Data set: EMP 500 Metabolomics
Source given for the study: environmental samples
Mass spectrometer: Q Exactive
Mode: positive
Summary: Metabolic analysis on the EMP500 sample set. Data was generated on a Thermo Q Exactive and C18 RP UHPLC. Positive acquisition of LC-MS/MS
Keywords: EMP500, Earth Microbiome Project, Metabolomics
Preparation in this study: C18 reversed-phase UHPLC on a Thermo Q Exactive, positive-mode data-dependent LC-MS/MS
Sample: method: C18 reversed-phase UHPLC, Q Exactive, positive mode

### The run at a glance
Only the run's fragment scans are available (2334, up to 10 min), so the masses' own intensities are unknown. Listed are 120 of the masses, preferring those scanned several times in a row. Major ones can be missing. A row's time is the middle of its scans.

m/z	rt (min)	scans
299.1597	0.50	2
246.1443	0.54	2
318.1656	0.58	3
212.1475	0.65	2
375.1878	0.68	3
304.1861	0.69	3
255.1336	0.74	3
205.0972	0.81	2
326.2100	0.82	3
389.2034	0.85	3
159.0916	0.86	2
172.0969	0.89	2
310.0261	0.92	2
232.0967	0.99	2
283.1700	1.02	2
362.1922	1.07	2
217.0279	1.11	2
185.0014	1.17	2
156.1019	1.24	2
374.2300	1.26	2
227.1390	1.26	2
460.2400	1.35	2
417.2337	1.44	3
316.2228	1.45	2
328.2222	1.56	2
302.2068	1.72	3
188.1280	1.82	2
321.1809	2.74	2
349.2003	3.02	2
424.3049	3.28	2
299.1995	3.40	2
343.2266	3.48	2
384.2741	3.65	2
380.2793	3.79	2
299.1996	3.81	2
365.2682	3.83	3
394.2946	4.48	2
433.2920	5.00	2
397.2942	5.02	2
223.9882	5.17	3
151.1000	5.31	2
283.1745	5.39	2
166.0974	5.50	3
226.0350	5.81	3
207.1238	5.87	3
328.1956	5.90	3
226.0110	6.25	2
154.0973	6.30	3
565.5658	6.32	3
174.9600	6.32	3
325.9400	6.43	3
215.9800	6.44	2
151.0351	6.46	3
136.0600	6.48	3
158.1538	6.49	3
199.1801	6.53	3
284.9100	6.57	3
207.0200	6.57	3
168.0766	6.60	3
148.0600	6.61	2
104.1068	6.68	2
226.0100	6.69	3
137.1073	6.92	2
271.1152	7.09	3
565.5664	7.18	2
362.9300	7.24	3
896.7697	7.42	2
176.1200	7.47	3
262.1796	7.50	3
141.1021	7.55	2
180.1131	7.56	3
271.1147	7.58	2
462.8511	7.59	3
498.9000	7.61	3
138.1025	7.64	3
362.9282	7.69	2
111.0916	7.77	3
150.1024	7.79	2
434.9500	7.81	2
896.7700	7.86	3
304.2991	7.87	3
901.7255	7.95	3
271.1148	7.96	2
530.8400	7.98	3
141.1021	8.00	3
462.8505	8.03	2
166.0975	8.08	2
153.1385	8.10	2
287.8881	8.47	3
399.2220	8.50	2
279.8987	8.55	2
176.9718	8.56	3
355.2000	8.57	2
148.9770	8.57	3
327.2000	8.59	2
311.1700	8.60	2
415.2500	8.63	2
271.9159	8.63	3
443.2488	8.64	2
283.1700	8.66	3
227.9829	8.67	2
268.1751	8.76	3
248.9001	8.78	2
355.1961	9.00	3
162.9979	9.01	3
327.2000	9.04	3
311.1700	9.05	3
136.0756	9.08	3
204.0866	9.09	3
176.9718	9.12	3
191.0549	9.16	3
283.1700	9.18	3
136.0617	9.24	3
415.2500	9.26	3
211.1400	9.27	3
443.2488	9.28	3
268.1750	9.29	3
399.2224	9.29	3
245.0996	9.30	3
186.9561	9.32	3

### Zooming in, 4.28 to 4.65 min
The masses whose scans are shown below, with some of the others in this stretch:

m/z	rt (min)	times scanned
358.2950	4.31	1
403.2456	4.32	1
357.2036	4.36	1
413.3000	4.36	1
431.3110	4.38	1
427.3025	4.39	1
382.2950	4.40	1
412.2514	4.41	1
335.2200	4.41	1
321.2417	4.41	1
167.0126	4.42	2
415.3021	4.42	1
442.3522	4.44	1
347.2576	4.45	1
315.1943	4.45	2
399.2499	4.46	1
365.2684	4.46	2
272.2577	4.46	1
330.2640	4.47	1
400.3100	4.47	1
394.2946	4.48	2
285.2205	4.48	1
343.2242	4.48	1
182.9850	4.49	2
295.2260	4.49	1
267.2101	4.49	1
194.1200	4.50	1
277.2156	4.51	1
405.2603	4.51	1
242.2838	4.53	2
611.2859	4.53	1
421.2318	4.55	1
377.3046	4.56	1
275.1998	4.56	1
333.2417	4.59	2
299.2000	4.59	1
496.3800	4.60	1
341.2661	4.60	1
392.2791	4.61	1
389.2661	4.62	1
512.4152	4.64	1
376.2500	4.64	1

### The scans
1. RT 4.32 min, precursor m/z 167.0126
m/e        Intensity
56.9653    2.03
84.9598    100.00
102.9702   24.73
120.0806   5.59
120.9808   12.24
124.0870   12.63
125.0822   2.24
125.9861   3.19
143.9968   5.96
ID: Probably not a sample metabolite as such: calcium adduct ion, CaC5H7N2O2+. Estimated probability 0.86.

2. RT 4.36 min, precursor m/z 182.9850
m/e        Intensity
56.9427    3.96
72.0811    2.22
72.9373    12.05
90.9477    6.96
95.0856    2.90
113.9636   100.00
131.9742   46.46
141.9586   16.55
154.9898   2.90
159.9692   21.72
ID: Likely inorganic or metal-containing ion. Estimated probability 0.80.

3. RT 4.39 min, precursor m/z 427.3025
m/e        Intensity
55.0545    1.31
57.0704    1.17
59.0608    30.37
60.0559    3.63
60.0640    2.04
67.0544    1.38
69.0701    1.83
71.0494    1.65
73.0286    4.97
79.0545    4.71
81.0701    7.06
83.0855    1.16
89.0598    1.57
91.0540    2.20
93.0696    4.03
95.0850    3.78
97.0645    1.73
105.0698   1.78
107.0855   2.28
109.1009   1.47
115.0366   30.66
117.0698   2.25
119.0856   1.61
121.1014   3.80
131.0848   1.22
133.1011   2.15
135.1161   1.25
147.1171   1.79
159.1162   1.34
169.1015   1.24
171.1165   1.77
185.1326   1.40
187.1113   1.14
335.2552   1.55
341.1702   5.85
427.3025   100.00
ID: Ion C22H44NaO6+, likely [M+Na]+ of C22H44O6; structure open. A better scan would help confirm this. Estimated probability 0.89.
Peak assignments: 55.0545: C4H7+; 67.0544: C5H7+; 69.0701: C5H9+; 71.0494: C4H7O+; 73.0286: C3H5O2+; 79.0545: C6H7+; 81.0701: C6H9+; 91.0540: C7H7+; 93.0696: C7H9+; 95.0850: C7H11+; 97.0645: C6H9O+; 105.0698: C8H9+; 107.0855: C8H11+; 109.1009: C8H13+; 115.0366: C3H8NaO3+; 117.0698: C9H9+; 119.0856: C9H11+; 121.1014: C9H13+; 133.1011: C10H13+; 135.1161: C10H15+; 147.1171: C11H15+; 159.1162: C12H15+; 169.1015: C13H13+; 171.1165: C13H15+; 185.1326: C14H17+; 335.2552: C19H36NaO3+ loss of C3H8O3; 427.3025: precursor

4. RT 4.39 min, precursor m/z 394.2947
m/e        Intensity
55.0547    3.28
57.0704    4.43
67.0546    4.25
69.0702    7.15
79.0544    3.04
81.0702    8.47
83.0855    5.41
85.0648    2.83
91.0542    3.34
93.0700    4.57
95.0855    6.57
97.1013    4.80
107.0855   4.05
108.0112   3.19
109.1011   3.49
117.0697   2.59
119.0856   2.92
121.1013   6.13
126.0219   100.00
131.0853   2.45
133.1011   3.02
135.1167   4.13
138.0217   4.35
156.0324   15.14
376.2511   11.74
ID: Ion formula C23H40NO4+; adduct and structure open. A better scan would help confirm this. Much of the strong signal is not assigned to this ion.

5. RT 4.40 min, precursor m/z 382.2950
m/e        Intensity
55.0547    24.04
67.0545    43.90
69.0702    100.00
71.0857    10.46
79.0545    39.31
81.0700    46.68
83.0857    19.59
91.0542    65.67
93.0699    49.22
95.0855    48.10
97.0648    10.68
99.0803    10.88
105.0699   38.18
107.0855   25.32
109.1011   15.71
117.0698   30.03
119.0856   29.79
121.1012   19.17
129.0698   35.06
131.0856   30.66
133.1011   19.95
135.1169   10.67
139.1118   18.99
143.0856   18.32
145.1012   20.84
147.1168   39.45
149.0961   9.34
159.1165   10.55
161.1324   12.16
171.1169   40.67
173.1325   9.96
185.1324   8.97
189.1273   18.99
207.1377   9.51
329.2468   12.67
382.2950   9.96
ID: Level 3: related to the [M+NH4]+ ion of 7-hydroxy-1,4a-dimethyl-9-oxo-7-propan-2-yl-2,3,4,4b,5,6,10,10a-octahydrophenanthrene-1-carboxylic acid, CC(C)C1(O)C=C2C(=O)CC3C(C)(C(=O)O)CCCC3(C)C2CC1, with +C2H6 (+30.0470 Da). (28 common, 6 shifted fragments) Likely C22H36O4, observed as [M+NH4]+. Treat the relationship as a lead only.
Peak assignments: 55.0547: C4H7+; 67.0545: C5H7+; 69.0702: C5H9+; 79.0545: C6H7+; 81.0700: C6H9+; 91.0542: C7H7+; 93.0699: C7H9+; 95.0855: C7H11+; 97.0648: C6H9O+; 99.0803: C6H11O+; 105.0699: C8H9+; 107.0855: C8H11+; 109.1011: C8H13+; 117.0698: C9H9+; 119.0856: C9H11+; 121.1012: C9H13+; 129.0698: C10H9+; 131.0856: C10H11+; 133.1011: C10H13+; 135.1169: C10H15+; 139.1118: C9H15O+; 143.0856: C11H11+; 145.1012: C11H13+; 147.1168: C11H15+; 149.0961: C10H13O+; 159.1165: C12H15+; 161.1324: C12H17+; 171.1169: C13H15+; 173.1325: C13H17+; 185.1324: C14H17+; 382.2950: precursor

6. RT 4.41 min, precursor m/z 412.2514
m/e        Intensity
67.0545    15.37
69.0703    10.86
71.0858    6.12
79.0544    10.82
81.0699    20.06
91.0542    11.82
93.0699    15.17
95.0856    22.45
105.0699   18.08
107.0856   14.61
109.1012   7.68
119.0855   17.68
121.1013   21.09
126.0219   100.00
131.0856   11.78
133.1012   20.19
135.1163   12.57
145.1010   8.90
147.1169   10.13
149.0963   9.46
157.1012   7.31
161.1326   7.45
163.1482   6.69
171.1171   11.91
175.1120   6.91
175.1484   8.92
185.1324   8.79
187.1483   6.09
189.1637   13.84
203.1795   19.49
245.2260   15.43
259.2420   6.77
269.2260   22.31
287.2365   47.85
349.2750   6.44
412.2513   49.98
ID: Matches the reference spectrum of FA 20:4 amide of taurine: C22H37NO4S, ion [M+H]+. Double-bond position and branching are not determined. (N-acyl amide).
Peak assignments: 67.0545: C5H7+; 69.0703: C5H9+; 79.0544: C6H7+; 81.0699: C6H9+; 91.0542: C7H7+; 93.0699: C7H9+; 95.0856: C7H11+; 105.0699: C8H9+; 107.0856: C8H11+; 109.1012: C8H13+; 119.0855: C9H11+; 121.1013: C9H13+; 126.0219: C2H8NO3S+; 131.0856: C10H11+; 133.1012: C10H13+; 135.1163: C10H15+; 145.1010: C11H13+; 147.1169: C11H15+; 149.0963: C10H13O+; 157.1012: C12H13+; 161.1326: C12H17+; 163.1482: C12H19+; 171.1171: C13H15+; 175.1120: C12H15O+; 175.1484: C13H19+; 185.1324: C14H17+; 189.1637: C14H21+; 203.1795: C15H23+; 245.2260: C18H29+ loss of C4H9NO4S; 259.2420: C19H31+ loss of C3H7NO4S; 269.2260: C20H29+; 287.2365: C20H31O+ loss of C2H7NO3S; 412.2513: precursor

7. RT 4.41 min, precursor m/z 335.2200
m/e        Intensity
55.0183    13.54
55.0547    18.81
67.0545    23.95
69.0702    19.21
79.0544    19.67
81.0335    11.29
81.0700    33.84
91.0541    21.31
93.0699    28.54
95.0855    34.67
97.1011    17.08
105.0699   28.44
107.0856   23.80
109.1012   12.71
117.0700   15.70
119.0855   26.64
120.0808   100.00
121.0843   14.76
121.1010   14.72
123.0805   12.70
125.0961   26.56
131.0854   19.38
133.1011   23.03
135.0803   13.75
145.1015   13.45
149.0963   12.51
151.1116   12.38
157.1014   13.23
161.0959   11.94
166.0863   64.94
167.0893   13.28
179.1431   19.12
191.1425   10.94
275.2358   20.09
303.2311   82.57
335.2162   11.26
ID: By mass alone: 157.1014 C12H13+, 149.0963 C10H13O+, 133.1011 C10H13+, 131.0854 C10H11+, 125.0961 C8H13O+, 123.0805 C8H11O+, 121.1010 C9H13+, 120.0808 C8H10N+, 119.0855 C9H11+, 117.0700 C9H9+, 109.1012 C8H13+, 107.0856 C8H11+, 105.0699 C8H9+, 97.1011 C7H13+, 95.0855 C7H11+, 93.0699 C7H9+, 91.0541 C7H7+, 81.0700 C6H9+, 81.0335 C5H5O+, 79.0544 C6H7+, 69.0702 C5H9+, 67.0545 C5H7+, 55.0547 C4H7+, 55.0183 C3H3O+.

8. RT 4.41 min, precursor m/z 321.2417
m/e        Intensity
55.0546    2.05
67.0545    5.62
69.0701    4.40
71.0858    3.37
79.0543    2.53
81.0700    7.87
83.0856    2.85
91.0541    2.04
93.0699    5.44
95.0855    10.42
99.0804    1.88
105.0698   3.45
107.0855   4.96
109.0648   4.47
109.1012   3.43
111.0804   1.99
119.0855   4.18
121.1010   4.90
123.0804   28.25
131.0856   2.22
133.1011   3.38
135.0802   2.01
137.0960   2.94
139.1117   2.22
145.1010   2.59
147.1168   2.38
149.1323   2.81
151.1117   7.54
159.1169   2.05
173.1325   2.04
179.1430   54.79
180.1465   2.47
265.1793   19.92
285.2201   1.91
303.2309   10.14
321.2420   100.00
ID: Tentatively the lipid FA 20:4;O (C20H32O3, [M+H]+). Estimated probability 0.52.
Peak assignments: 67.0545: C5H7+; 69.0701: C5H9+; 71.0858: C5H11+; 79.0543: C6H7+; 81.0700: C6H9+; 83.0856: C6H11+; 93.0699: C7H9+; 95.0855: C7H11+; 105.0698: C8H9+; 107.0855: C8H11+; 109.0648: C7H9O+; 109.1012: C8H13+; 119.0855: C9H11+; 121.1010: C9H13+; 123.0804: C8H11O+ loss of C12H22O2; 131.0856: C10H11+ loss of C10H22O3; 133.1011: C10H13+ loss of C10H20O3; 137.0960: C9H13O+ loss of C11H20O2; 139.1117: C9H15O+ loss of C11H18O2; 145.1010: C11H13+ loss of C9H20O3; 147.1168: C11H15+ loss of C9H18O3; 149.1323: C11H17+ loss of C9H16O3; 151.1117: C10H15O+ loss of C10H18O2; 179.1430: C12H19O+ loss of C8H14O2; 265.1793: C16H25O3+ loss of C4H8; 303.2309: C20H31O2+ loss of H2O; 321.2420: precursor

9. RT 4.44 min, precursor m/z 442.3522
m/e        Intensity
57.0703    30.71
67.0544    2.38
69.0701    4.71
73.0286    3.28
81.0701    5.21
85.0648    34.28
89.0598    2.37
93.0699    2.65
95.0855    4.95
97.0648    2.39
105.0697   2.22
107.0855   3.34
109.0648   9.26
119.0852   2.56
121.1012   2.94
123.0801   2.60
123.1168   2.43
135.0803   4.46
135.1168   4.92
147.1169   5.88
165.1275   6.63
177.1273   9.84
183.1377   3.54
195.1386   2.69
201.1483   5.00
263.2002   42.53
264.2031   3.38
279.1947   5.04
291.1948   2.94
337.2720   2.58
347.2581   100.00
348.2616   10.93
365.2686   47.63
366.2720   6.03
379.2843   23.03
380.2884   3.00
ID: Ion C25H48NO5+, likely [M+NH4]+ of C25H44O5; structure open. Estimated probability 0.90.
Peak assignments: 57.0703: C4H9+; 69.0701: C5H9+; 81.0701: C6H9+; 85.0648: C5H9O+; 95.0855: C7H11+; 109.0648: C7H9O+; 135.0803: C9H11O+; 135.1168: C10H15+; 147.1169: C11H15+; 165.1275: C11H17O+; 177.1273: C12H17O+; 201.1483: C11H21O3+; 347.2581: C22H35O3+; 365.2686: C22H37O4+; 379.2843: C23H39O4+

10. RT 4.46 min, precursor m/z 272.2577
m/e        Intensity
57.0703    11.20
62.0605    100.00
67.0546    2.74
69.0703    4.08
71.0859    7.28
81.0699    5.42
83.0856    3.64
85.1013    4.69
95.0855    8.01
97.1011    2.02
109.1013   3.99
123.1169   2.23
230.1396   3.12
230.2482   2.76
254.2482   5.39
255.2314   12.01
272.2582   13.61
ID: Neutral formula C16H33NO2 ([M+H]+); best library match Myristoyl Ethanolamide, SMILES CCCCCCCCCCCCCC(=O)NCCO. The spectrum does not place double bonds or branches. Belongs to Organic nitrogen compounds / Organonitrogen compounds.
Peak assignments: 57.0703: C4H9+; 62.0605: C2H8NO+; 67.0546: C5H7+; 69.0703: C5H9+; 71.0859: C5H11+; 81.0699: C6H9+; 83.0856: C6H11+ loss of C10H23NO2; 85.1013: C6H13+ loss of C10H21NO2; 95.0855: C7H11+; 254.2482: C16H32NO+ loss of H2O; 272.2582: precursor

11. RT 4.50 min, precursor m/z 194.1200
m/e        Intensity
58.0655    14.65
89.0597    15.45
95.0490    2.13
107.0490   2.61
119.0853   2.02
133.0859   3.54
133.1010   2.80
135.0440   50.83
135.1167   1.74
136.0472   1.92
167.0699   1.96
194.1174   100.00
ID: Ion C11H16NO2+, likely [M+H]+ of C11H15NO2; structure open. Estimated probability 0.82.
Peak assignments: 58.0655: C3H8N+ loss of C8H8O2; 95.0490: C6H7O+ loss of C5H9NO; 107.0490: C7H7O+ loss of C4H9NO; 133.1010: C10H13+ loss of CH3NO2; 135.0440: C8H7O2+ loss of C3H9N; 194.1174: precursor
Structure candidates for C11H15NO2 [M+H]+, most likely first: Butyl 4-aminobenzoate, CCCCOC(=O)c1ccc(N)cc1 (0.20); pentyl pyridine-4-carboxylate, CCCCCOC(=O)c1ccncc1 (0.04); not listed (0.76)

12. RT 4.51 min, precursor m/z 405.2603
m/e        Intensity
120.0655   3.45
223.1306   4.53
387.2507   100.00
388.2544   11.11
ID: Ion C22H38NaO5+, likely [M+Na]+ of C22H38O5; structure open. Estimated probability 0.98. Likely class: Fatty Acyls.
Peak assignments: 223.1306: C11H20NaO3+ loss of C11H18O2; 387.2507: C22H36NaO4+ loss of H2O

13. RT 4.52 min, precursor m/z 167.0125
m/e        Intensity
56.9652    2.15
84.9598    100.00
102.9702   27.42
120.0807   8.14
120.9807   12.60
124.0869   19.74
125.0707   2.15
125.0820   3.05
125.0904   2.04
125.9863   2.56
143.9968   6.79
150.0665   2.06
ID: Probably not a sample metabolite as such: calcium adduct ion, CaC5H7N2O2+. Estimated probability 0.89.

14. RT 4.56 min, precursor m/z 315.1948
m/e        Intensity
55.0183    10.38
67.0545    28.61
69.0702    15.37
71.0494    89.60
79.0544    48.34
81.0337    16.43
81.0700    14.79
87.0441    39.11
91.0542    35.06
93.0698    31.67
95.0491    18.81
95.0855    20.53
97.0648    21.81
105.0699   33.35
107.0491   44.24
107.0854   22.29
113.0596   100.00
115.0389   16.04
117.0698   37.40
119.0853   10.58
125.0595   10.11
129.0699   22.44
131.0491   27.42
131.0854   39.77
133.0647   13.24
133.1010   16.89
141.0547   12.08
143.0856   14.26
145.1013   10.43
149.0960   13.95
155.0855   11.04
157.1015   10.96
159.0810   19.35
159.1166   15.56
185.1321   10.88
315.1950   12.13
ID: Ion formula C20H27O3+; adduct and structure open. Estimated probability 1.00.
Peak assignments: 55.0183: C3H3O+; 67.0545: C5H7+; 69.0702: C5H9+; 71.0494: C4H7O+; 79.0544: C6H7+; 81.0337: C5H5O+; 81.0700: C6H9+; 87.0441: C4H7O2+; 91.0542: C7H7+; 93.0698: C7H9+; 95.0491: C6H7O+; 95.0855: C7H11+; 97.0648: C6H9O+; 105.0699: C8H9+; 107.0491: C7H7O+; 107.0854: C8H11+; 113.0596: C6H9O2+; 115.0389: C5H7O3+; 117.0698: C9H9+ loss of C11H18O3; 119.0853: C9H11+ loss of C11H16O3; 125.0595: C7H9O2+ loss of C13H18O; 129.0699: C10H9+ loss of C10H18O3; 131.0491: C9H7O+ loss of C11H20O2; 131.0854: C10H11+ loss of C10H16O3; 133.0647: C9H9O+ loss of C11H18O2; 133.1010: C10H13+ loss of C10H14O3; 141.0547: C7H9O3+ loss of C13H18; 143.0856: C11H11+ loss of C9H16O3; 145.1013: C11H13+ loss of C9H14O3; 149.0960: C10H13O+ loss of C10H14O2; 155.0855: C12H11+ loss of C8H16O3; 157.1015: C12H13+ loss of C8H14O3; 159.0810: C11H11O+ loss of C9H16O2; 159.1166: C12H15+ loss of C8H12O3; 185.1321: C14H17+ loss of C6H10O3; 315.1950: precursor

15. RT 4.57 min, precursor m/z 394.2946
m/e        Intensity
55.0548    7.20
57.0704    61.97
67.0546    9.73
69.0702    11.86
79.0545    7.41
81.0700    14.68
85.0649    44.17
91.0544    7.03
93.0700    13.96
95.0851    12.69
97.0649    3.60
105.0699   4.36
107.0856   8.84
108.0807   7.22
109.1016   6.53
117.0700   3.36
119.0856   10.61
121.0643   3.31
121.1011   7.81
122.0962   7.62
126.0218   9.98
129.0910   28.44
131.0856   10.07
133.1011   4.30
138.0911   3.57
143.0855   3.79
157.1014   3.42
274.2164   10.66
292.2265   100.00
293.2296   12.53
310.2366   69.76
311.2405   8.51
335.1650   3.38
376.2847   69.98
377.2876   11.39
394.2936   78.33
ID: Ion formula C23H40NO4+; adduct and structure open. Estimated probability 0.98.
Peak assignments: 55.0548: C4H7+; 57.0704: C4H9+; 67.0546: C5H7+; 69.0702: C5H9+; 79.0545: C6H7+; 81.0700: C6H9+; 85.0649: C5H9O+; 91.0544: C7H7+; 93.0700: C7H9+; 95.0851: C7H11+; 105.0699: C8H9+; 107.0856: C8H11+; 108.0807: C7H10N+; 109.1016: C8H13+; 119.0856: C9H11+; 121.1011: C9H13+; 122.0962: C8H12N+; 129.0910: C7H13O2+; 131.0856: C10H11+; 133.1011: C10H13+; 274.2164: C18H28NO+ loss of C5H12O3; 292.2265: C18H30NO2+ loss of C5H10O2; 310.2366: C18H32NO3+ loss of C5H8O; 376.2847: C23H38NO3+ loss of H2O; 394.2936: precursor

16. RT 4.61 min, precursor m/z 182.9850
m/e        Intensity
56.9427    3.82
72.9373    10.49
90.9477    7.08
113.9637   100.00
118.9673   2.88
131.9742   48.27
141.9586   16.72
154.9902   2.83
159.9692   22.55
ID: Likely inorganic or metal-containing ion. Estimated probability 0.80.

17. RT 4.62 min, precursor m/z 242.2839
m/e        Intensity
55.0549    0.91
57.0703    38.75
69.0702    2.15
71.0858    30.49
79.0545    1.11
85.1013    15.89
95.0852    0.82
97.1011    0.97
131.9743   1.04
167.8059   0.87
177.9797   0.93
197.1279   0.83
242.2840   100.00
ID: Ion formula C16H36N+; adduct and structure open. Estimated probability 1.00. Likely class: Organonitrogen compounds.
Peak assignments: 57.0703: C4H9+ loss of C12H27N; 69.0702: C5H9+; 71.0858: C5H11+ loss of C11H25N; 85.1013: C6H13+ loss of C10H23N; 242.2840: precursor

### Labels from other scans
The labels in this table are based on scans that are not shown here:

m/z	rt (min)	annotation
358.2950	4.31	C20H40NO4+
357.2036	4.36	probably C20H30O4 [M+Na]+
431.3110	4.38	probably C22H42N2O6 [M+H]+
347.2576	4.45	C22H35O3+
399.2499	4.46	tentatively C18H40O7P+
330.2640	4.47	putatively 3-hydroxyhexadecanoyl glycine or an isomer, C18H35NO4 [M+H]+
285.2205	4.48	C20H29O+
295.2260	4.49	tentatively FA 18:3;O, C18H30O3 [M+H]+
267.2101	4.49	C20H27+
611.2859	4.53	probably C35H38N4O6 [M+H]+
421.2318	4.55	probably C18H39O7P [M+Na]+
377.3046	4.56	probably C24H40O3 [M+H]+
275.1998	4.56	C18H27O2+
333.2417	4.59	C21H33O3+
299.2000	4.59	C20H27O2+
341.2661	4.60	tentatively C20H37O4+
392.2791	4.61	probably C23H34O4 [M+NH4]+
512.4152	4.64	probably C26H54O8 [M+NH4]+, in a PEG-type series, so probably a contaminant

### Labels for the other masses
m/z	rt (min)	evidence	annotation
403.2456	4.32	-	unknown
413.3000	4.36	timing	probably [M+H-H2O]+ of the molecule that gives 431.3110 (C22H42N2O6)
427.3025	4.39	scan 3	probably C22H44O6 [M+Na]+
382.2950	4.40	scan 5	probably C22H36O4 [M+NH4]+
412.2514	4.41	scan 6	putatively FA 20:4 amide of taurine, C22H37NO4S [M+H]+
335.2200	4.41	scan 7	unknown
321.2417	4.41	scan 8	tentatively FA 20:4;O, C20H32O3 [M+H]+
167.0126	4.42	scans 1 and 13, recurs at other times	probably a calcium adduct ion (perhaps background, or a peak's tail)
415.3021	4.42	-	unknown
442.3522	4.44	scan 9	probably C25H44O5 [M+NH4]+
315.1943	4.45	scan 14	C20H27O3+
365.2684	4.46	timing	probably [M+H]+ of the molecule that gives 382.2950 (C22H36O4)
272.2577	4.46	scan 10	putatively Myristoyl Ethanolamide or an isomer, C16H33NO2 [M+H]+
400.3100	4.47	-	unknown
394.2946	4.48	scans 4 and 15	probably C23H40NO4+ (the spectrum may be mixed)
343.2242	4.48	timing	probably [M+Na]+ of the molecule that gives 321.2417 (tentatively FA 20:4;O)
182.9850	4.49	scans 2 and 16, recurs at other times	probably an inorganic or metal-containing ion (perhaps background, or a peak's tail)
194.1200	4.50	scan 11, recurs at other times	probably C11H15NO2 [M+H]+ (perhaps background, or a peak's tail)
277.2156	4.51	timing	probably [M+H-H2O]+ of the molecule that gives 295.2260 (tentatively FA 18:3;O)
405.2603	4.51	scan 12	probably C22H38O5 [M+Na]+
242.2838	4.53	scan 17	C16H36N+
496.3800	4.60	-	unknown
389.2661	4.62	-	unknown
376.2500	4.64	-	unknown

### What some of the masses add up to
- At 4.38 min, 2 masses probably come from one molecule, C22H42N2O6: 431.3110 [M+H]+ and 413.3000 [M+H-H2O]+.
- At 4.40 min, 2 masses probably come from one molecule, C22H36O4: 382.2950 [M+NH4]+ and 365.2684 [M+H]+.
- At 4.41 min, 2 masses probably come from one molecule, tentatively FA 20:4;O (C20H32O3): 321.2417 [M+H]+ and 343.2242 [M+Na]+.
- At 4.49 min, 2 masses probably come from one molecule, tentatively FA 18:3;O (C18H30O3): 295.2260 [M+H]+ and 277.2156 [M+H-H2O]+.